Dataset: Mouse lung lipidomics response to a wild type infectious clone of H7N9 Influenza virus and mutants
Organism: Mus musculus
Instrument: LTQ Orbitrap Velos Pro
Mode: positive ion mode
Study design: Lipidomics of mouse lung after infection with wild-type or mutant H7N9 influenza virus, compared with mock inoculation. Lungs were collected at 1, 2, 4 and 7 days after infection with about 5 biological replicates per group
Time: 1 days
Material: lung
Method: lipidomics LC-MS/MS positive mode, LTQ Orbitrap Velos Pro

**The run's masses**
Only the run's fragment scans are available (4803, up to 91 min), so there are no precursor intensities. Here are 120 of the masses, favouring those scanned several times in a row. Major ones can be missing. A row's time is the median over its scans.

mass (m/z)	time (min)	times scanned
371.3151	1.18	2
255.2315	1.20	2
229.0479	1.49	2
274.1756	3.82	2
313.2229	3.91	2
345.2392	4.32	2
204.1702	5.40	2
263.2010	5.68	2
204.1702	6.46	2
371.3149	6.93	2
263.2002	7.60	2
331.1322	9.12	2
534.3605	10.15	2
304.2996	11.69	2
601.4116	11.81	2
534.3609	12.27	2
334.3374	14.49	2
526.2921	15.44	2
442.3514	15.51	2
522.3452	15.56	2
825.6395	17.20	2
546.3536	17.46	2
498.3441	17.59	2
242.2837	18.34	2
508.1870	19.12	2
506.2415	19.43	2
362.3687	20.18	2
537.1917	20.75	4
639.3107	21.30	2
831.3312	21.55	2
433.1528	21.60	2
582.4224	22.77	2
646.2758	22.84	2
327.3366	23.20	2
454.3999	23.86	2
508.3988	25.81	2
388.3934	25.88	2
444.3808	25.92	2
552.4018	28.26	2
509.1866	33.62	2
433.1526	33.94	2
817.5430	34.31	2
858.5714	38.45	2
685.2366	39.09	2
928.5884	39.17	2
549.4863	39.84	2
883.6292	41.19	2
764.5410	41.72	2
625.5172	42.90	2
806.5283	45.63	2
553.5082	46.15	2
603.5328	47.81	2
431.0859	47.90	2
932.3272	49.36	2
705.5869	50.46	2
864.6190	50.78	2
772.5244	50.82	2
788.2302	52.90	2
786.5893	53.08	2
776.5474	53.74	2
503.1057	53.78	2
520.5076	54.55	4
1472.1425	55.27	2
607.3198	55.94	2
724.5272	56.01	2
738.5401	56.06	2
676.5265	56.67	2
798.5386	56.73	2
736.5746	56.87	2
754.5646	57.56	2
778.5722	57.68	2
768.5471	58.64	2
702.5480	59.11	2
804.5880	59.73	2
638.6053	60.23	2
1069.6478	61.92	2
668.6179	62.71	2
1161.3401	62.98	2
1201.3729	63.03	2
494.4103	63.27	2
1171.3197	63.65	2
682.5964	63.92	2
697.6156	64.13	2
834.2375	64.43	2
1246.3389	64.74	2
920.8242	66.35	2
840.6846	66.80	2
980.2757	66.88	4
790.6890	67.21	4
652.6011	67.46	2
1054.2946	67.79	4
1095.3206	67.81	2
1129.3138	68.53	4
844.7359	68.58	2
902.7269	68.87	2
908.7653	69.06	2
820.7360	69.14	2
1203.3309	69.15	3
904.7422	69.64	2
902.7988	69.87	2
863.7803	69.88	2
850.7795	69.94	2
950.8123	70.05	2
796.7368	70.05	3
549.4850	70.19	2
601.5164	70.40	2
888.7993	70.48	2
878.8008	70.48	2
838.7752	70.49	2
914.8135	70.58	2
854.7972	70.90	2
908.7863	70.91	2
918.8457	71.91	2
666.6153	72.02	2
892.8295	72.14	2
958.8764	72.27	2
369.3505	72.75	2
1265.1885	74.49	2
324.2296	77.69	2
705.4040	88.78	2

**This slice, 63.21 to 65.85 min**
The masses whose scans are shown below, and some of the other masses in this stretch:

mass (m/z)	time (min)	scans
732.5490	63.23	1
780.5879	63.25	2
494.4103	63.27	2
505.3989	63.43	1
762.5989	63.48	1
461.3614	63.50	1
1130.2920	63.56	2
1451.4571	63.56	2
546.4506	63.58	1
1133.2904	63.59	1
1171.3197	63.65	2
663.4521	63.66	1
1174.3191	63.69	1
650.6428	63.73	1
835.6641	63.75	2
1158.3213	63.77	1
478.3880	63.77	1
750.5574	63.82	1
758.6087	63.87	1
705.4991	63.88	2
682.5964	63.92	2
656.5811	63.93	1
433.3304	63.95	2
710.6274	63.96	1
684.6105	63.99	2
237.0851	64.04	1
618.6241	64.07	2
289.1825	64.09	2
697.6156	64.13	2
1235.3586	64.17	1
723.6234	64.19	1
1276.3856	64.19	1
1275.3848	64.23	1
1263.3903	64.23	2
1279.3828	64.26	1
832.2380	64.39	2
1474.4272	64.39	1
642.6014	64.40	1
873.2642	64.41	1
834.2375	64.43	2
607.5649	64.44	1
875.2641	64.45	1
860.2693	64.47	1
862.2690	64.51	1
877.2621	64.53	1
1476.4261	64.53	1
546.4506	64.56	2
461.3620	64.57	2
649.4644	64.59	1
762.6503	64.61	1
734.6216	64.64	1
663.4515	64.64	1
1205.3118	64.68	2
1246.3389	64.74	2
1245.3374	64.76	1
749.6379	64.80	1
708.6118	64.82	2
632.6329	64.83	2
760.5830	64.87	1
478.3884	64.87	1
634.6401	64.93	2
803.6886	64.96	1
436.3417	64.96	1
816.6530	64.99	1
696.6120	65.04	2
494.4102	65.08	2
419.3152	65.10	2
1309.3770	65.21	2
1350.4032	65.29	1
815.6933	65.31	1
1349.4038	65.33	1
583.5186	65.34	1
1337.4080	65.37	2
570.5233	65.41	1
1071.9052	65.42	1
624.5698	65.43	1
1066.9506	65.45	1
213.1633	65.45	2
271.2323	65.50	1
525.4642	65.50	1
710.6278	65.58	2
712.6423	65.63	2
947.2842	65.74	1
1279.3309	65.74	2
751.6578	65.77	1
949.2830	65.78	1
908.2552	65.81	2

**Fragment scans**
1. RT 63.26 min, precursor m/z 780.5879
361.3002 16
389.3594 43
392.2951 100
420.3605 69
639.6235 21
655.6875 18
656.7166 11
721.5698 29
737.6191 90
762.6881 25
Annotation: Tentative composition C45H83NO7P+.

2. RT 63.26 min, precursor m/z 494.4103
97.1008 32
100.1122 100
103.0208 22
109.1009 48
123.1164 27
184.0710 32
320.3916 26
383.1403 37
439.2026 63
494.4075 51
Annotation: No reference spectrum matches. No formula scored well. Low-mass fragments fit 123.1164 C9H15+, 109.1009 C8H13+, 100.1122 C6H14N+, 97.1008 C7H13+.

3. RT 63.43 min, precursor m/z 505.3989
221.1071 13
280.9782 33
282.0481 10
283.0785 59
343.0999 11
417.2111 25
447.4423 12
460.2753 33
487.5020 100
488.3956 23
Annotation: Likely siloxane background ion. A better scan would help confirm this. (p = 0.93)

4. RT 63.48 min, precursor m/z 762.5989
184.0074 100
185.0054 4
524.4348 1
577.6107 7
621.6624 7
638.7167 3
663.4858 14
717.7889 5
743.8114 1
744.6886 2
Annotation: Tentative composition C42H85NO8P+. A better scan would help confirm this. (p = 0.74)

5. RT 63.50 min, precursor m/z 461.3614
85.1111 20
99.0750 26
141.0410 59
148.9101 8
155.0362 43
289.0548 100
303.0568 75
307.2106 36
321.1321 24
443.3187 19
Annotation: Composition C29H49O4+; not identified further. A better scan would help confirm this. Much of the strong signal is not assigned to this ion.

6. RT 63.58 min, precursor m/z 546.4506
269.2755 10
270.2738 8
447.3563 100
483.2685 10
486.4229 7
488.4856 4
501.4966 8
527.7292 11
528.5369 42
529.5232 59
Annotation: Tentative composition C34H60NO4+. Much of the strong signal is not assigned to this ion.

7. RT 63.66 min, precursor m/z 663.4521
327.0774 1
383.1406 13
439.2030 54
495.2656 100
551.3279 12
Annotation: Likely Tris(2,4-di-tert-butylphenyl)phosphate, CC(C)(C)c1ccc(OP(=O)(Oc2ccc(C(C)(C)C)cc2C(C)(C)C)Oc2ccc(C(C)(C)C)cc2C(C)(C)C)c(C(C)(C)C)c1 or a close isomer (C42H63O4P, [M+H]+). (p = 0.83).
Possible structures for C42H63O4P [M+H]+ (probability): Tris(2,4-di-tert-butylphenyl)phosphate, CC(C)(C)c1ccc(OP(=O)(Oc2ccc(C(C)(C)C)cc2C(C)(C)C)Oc2ccc(C(C)(C)C)cc2C(C)(C)C)c(C(C)(C)C)c1: 0.43; tris(3,5-ditert-butylphenyl) phosphate, CC(C)(C)c1cc(OP(=O)(Oc2cc(C(C)(C)C)cc(C(C)(C)C)c2)Oc2cc(C(C)(C)C)cc(C(C)(C)C)c2)cc(C(C)(C)C)c1: 0.03; other: 0.54
Assigned peaks: 551.3279 C34H48O4P+ (loss of C8H16); 495.2656 C30H40O4P+ (loss of C12H24); 439.2030 C26H32O4P+; 383.1406 C22H24O4P+

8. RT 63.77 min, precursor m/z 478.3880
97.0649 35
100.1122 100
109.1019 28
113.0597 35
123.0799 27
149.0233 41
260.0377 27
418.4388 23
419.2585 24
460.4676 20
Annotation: Tentative composition C29H52NO4+. (p = 0.78).
Assigned peaks: 149.0233 C8H5O3+; 123.0799 C8H11O+; 113.0597 C6H9O2+; 109.1019 C8H13+; 100.1122 C6H14N+; 97.0649 C6H9O+

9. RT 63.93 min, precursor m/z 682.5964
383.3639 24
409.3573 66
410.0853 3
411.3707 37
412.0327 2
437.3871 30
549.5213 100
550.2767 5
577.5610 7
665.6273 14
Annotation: Composition C41H80NO6+; not identified further. A better scan would help confirm this. (p = 0.97).
Assigned peaks: 549.5213 C36H69O3+ (loss of C5H11NO3)

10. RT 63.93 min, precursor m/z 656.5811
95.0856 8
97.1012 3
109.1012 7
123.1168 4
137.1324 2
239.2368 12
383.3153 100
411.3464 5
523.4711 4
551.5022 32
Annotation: triacylglycerol; TG 36:0; C39H74O6; [M+NH4]+.
Assigned peaks: 551.5022 C35H67O4+ (loss of C4H11NO2); 523.4711 C33H63O4+ (loss of C6H15NO2); 411.3464 C25H47O4+; 383.3153 C23H43O4+; 239.2368 C16H31O+; 123.1168 C9H15+; 109.1012 C8H13+; 95.0856 C7H11+

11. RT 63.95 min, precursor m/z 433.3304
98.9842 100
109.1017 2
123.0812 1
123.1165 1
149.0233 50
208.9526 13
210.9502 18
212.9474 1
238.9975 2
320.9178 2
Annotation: Tentative composition C27H45O4+. Much of the strong signal is not assigned to this ion.

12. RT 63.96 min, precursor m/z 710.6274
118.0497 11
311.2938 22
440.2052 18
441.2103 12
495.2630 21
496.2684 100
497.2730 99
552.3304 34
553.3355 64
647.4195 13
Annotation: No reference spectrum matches. No formula scored well. Low-mass fragments fit 118.0497 C4H8NO3+.

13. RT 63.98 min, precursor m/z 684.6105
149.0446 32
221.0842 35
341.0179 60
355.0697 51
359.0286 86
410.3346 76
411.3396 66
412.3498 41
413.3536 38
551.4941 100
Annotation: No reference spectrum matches. No formula scored well.

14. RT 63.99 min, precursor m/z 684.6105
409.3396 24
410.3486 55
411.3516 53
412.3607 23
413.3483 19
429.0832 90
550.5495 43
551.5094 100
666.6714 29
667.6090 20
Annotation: Tentative composition C41H82NO6+.

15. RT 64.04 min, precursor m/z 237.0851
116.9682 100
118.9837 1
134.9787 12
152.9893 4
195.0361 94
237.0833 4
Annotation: Probably not a sample metabolite as such: calcium adduct ion, CaC8H21O3S+. (p = 0.93)

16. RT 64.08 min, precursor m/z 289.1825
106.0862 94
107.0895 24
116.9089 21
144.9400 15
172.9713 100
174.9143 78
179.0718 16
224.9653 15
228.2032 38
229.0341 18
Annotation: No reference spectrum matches. No formula scored well.

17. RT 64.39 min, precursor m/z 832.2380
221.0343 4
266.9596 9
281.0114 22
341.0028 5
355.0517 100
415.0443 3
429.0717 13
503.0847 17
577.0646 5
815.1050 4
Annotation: Likely siloxane background ion. A better scan would help confirm this. (p = 0.93)

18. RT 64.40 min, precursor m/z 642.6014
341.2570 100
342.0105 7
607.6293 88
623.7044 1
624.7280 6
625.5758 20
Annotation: Composition C39H80NO5+; not identified further.

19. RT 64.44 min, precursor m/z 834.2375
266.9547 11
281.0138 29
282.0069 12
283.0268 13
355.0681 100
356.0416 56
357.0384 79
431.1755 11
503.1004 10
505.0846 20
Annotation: Likely siloxane background ion. A better scan would help confirm this. (p = 0.93)

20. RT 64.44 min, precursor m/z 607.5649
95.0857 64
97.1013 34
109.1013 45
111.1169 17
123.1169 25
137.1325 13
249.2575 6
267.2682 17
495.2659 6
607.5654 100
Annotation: Composition C39H75O4+; not identified further. (p = 1.00).
Assigned peaks: 607.5654 precursor; 267.2682 C18H35O+; 249.2575 C18H33+; 137.1325 C10H17+; 123.1169 C9H15+; 111.1169 C8H15+; 109.1013 C8H13+; 97.1013 C7H13+; 95.0857 C7H11+

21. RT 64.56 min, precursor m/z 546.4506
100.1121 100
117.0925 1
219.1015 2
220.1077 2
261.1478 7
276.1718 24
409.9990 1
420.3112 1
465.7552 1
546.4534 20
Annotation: Tentative composition C34H60NO4+. A better scan would help confirm this. (p = 0.62).
Assigned peaks: 546.4534 precursor; 276.1718 C17H24O3+•; 261.1478 C16H21O3+; 100.1121 C6H14N+

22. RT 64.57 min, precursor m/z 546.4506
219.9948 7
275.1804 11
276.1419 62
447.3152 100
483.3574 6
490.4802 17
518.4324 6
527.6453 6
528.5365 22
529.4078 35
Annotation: Composition C34H60NO4+; not identified further. A better scan would help confirm this.

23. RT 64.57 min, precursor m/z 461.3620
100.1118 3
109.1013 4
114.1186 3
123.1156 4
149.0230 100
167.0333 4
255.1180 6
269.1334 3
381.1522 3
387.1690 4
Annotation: Ion C29H49O4+, likely [M+H]+ of C29H48O4; structure open. (p = 0.91).
Possible structures for C29H48O4 [M+H]+ (probability): 1-O-decyl 2-O-undecyl benzene-1,2-dicarboxylate, CCCCCCCCCCCOC(=O)c1ccccc1C(=O)OCCCCCCCCCC: 0.16; 2-henicosoxycarbonylbenzoic acid, CCCCCCCCCCCCCCCCCCCCCOC(=O)c1ccccc1C(=O)O: 0.10; 2-O-heptan-2-yl 1-O-tetradecyl benzene-1,2-dicarboxylate, CCCCCCCCCCCCCCOC(=O)c1ccccc1C(=O)OC(C)CCCCC: 0.03; other: 0.71
Assigned peaks: 167.0333 C8H7O4+; 149.0230 C8H5O3+

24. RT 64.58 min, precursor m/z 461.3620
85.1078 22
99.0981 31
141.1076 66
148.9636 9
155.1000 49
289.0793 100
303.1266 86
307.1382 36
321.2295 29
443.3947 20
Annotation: Composition C29H49O4+; not identified further. A better scan would help confirm this. Much of the strong signal is not assigned to this ion.

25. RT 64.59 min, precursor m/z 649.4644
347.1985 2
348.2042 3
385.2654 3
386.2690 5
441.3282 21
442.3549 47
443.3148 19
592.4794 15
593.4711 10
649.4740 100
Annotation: Tentative composition C42H64O3P+. What was isolated is the M+2 isotope of that ion. (p = 0.56)

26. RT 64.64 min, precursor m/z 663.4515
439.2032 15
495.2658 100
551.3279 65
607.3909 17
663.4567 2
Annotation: Likely Tris(2,4-di-tert-butylphenyl)phosphate, CC(C)(C)c1ccc(OP(=O)(Oc2ccc(C(C)(C)C)cc2C(C)(C)C)Oc2ccc(C(C)(C)C)cc2C(C)(C)C)c(C(C)(C)C)c1 (C42H63O4P, [M+H]+). (p = 0.80). Likely class: Organic phosphoric acids and derivatives.
Possible structures for C42H63O4P [M+H]+ (probability): Tris(2,4-di-tert-butylphenyl)phosphate, CC(C)(C)c1ccc(OP(=O)(Oc2ccc(C(C)(C)C)cc2C(C)(C)C)Oc2ccc(C(C)(C)C)cc2C(C)(C)C)c(C(C)(C)C)c1: 0.80; tris(3,5-ditert-butylphenyl) phosphate, CC(C)(C)c1cc(OP(=O)(Oc2cc(C(C)(C)C)cc(C(C)(C)C)c2)Oc2cc(C(C)(C)C)cc(C(C)(C)C)c2)cc(C(C)(C)C)c1: 0.04; other: 0.16
Assigned peaks: 663.4567 precursor; 607.3909 C38H56O4P+ (loss of C4H8); 551.3279 C34H48O4P+ (loss of C8H16); 495.2658 C30H40O4P+ (loss of C12H24); 439.2032 C26H32O4P+

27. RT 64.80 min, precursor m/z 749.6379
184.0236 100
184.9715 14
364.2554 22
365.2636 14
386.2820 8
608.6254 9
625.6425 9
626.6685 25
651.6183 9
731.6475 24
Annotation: Tentative composition C45H85N2O6+. Another ion of the same compound would help confirm this. (p = 0.90).
Assigned peaks: 651.6183 C44H79N2O+; 365.2636 C17H37N2O6+; 184.0236 C7H6NO5+

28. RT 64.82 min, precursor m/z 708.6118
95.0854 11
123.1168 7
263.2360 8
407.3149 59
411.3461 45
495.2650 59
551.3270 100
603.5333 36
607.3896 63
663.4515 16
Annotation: Composition C43H82NO6+; not identified further. Much of the strong signal is not assigned to this ion.

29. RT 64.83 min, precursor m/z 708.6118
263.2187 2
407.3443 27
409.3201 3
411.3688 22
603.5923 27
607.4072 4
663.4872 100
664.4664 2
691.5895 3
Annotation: Composition C43H82NO6+; not identified further. A better scan would help confirm this. Much of the strong signal is not assigned to this ion.

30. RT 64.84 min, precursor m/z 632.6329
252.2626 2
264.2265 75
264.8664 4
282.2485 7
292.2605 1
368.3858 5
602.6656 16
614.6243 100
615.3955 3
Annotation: Tentative composition C42H82NO2+. (p = 0.81).
Assigned peaks: 614.6243 C42H80NO+ (loss of H2O)

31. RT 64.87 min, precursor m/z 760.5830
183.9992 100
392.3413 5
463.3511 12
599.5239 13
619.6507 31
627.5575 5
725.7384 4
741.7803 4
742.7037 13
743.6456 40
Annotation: Composition C42H83NO8P+; not identified further.

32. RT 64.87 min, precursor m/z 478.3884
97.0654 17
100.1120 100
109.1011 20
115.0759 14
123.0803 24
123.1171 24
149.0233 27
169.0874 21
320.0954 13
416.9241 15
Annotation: Tentative composition C29H52NO4+. (p = 0.64).
Assigned peaks: 149.0233 C8H5O3+; 123.1171 C9H15+; 123.0803 C8H11O+; 115.0759 C6H11O2+; 109.1011 C8H13+; 100.1120 C6H14N+; 97.0654 C6H9O+

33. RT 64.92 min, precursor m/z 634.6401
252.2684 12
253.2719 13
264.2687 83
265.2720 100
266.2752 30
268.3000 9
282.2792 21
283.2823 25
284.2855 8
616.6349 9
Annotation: Tentative composition C42H82NO2+. What was isolated is the M+2 isotope of that ion.

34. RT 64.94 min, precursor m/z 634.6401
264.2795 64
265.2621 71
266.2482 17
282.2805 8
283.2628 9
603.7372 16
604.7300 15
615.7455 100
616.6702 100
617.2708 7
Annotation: Tentative composition C42H82NO2+. What was isolated is the M+2 isotope of that ion.

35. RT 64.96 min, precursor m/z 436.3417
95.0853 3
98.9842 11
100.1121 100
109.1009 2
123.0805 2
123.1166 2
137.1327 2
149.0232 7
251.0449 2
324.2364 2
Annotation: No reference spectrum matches. Candidate ion formulas, none certain: C26H46NO4+ 0.77. The first would be C26H45NO4 as [M+H]+. Under C26H46NO4+: assigned ions: 149.0232 C8H5O3+, 100.1121 C6H14N+.

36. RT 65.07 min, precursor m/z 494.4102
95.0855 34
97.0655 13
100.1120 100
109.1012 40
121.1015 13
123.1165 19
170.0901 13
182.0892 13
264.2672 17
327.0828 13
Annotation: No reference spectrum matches. Candidate ion formulas, none certain: C32H52N3O+ 0.09. Low-mass fragments fit 123.1165 C9H15+, 121.1015 C9H13+, 109.1012 C8H13+, 100.1120 C6H14N+, 95.0855 C7H11+.

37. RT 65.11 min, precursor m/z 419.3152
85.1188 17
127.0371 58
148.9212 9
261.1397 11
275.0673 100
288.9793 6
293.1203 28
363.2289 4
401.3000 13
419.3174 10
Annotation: Composition C26H43O4+; not identified further. A better scan would help confirm this. Much of the strong signal is not assigned to this ion.

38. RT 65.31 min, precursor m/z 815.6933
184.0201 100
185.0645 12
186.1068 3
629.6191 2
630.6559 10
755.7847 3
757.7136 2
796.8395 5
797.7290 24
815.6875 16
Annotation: Tentative composition C47H96N2O6P+. Another ion of the same compound would help confirm this.

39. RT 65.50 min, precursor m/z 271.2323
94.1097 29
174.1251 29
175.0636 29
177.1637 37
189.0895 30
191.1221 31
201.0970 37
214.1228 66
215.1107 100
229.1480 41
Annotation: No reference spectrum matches. No formula scored well.

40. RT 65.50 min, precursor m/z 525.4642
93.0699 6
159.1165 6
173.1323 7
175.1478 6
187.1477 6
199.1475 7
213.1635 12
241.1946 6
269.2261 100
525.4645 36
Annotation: [M+H]+ of C36H60O2; a weak lead is VAE 16:0, CCCCCCCCCCCCCCCC(=O)OCC=C(C)C=CC=C(C)C=CC1=C(C)CCCC1(C)C or something close to it. (p = 0.60).
Assigned peaks: 525.4645 precursor; 269.2261 C20H29+; 241.1946 C18H25+; 213.1635 C16H21+; 199.1475 C15H19+; 187.1477 C14H19+; 175.1478 C13H19+; 173.1323 C13H17+; 159.1165 C12H15+; 93.0699 C7H9+

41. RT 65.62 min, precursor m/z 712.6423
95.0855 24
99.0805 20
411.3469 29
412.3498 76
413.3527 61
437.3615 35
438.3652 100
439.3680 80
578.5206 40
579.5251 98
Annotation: Tentative composition C43H86NO6+.

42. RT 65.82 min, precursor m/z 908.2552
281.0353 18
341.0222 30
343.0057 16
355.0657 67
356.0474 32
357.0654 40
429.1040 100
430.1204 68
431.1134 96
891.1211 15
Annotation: Likely siloxane background ion. A better scan would help confirm this. (p = 0.93)

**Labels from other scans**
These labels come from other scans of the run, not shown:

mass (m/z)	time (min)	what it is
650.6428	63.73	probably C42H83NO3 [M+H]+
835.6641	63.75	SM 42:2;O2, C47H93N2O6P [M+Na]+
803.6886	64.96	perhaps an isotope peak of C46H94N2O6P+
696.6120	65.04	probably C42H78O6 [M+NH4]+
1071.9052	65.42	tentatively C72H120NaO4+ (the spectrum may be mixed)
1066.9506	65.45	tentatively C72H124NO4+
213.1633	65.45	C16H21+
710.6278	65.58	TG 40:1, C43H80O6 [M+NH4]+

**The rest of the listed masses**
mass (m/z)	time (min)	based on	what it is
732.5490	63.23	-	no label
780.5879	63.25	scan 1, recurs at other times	tentatively C45H83NO7P+ (perhaps background, or a peak's tail)
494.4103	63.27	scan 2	no label
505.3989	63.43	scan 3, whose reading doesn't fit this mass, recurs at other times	no label (perhaps background, or a peak's tail)
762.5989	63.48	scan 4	tentatively C42H85NO8P+
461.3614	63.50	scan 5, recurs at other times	probably C29H49O4+ (the spectrum may be mixed) (perhaps background, or a peak's tail)
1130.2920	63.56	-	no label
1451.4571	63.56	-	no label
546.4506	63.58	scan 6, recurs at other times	tentatively C34H60NO4+ (the spectrum may be mixed) (perhaps background, or a peak's tail)
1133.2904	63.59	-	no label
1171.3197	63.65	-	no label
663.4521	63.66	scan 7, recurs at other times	likely Tris(2,4-di-tert-butylphenyl)phosphate or an isomer, C42H63O4P [M+H]+, usually a lab contaminant (perhaps background, or a peak's tail)
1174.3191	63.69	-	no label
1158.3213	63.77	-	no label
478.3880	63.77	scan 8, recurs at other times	tentatively C29H52NO4+ (perhaps background, or a peak's tail)
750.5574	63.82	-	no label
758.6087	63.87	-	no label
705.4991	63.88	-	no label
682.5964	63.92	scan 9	probably C41H80NO6+
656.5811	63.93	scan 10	TG 36:0, C39H74O6 [M+NH4]+
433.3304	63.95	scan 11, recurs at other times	tentatively C27H45O4+ (the spectrum may be mixed) (perhaps background, or a peak's tail)
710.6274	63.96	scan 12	no label
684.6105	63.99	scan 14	tentatively C41H82NO6+
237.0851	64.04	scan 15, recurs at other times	probably a calcium adduct ion (perhaps background, or a peak's tail)
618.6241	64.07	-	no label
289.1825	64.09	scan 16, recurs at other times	no label (perhaps background, or a peak's tail)
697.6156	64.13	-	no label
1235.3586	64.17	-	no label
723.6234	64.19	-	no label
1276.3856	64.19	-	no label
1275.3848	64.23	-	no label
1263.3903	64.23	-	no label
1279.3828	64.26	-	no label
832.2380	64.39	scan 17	probably a siloxane background ion
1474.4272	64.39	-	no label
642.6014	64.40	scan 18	probably C39H80NO5+
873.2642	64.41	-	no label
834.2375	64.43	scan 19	probably a siloxane background ion
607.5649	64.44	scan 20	C39H75O4+
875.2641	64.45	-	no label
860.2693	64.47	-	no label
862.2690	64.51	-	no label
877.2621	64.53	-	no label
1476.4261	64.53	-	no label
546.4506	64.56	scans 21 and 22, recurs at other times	tentatively C34H60NO4+ (perhaps background, or a peak's tail)
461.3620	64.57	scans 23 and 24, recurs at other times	probably C29H48O4 [M+H]+ (perhaps background, or a peak's tail)
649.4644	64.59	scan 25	perhaps an isotope peak of C42H64O3P+
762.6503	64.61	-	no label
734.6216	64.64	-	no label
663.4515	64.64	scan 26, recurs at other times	likely Tris(2,4-di-tert-butylphenyl)phosphate, C42H63O4P [M+H]+, usually a lab contaminant (perhaps background, or a peak's tail)
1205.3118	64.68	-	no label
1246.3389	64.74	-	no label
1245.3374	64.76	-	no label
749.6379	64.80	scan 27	tentatively C45H85N2O6+
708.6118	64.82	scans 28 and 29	probably C43H82NO6+ (the spectrum may be mixed)
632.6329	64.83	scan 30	tentatively C42H82NO2+
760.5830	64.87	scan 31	probably C42H83NO8P+
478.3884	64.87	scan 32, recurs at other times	tentatively C29H52NO4+ (perhaps background, or a peak's tail)
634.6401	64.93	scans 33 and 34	perhaps an isotope peak of C42H82NO2+
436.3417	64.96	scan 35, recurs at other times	no label (perhaps background, or a peak's tail)
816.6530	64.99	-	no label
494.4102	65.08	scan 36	no label
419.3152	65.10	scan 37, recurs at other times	probably C26H43O4+ (the spectrum may be mixed) (perhaps background, or a peak's tail)
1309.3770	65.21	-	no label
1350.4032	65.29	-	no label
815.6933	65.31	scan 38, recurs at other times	tentatively C47H96N2O6P+ (perhaps background, or a peak's tail)
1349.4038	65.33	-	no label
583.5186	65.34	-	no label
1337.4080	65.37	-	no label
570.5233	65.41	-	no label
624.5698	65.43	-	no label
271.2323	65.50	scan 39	no label
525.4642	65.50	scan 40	tentatively VAE 16:0 or an isomer, C36H60O2 [M+H]+
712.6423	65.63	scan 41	tentatively C43H86NO6+
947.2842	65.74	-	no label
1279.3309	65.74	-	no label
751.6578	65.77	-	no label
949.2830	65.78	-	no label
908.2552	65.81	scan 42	probably a siloxane background ion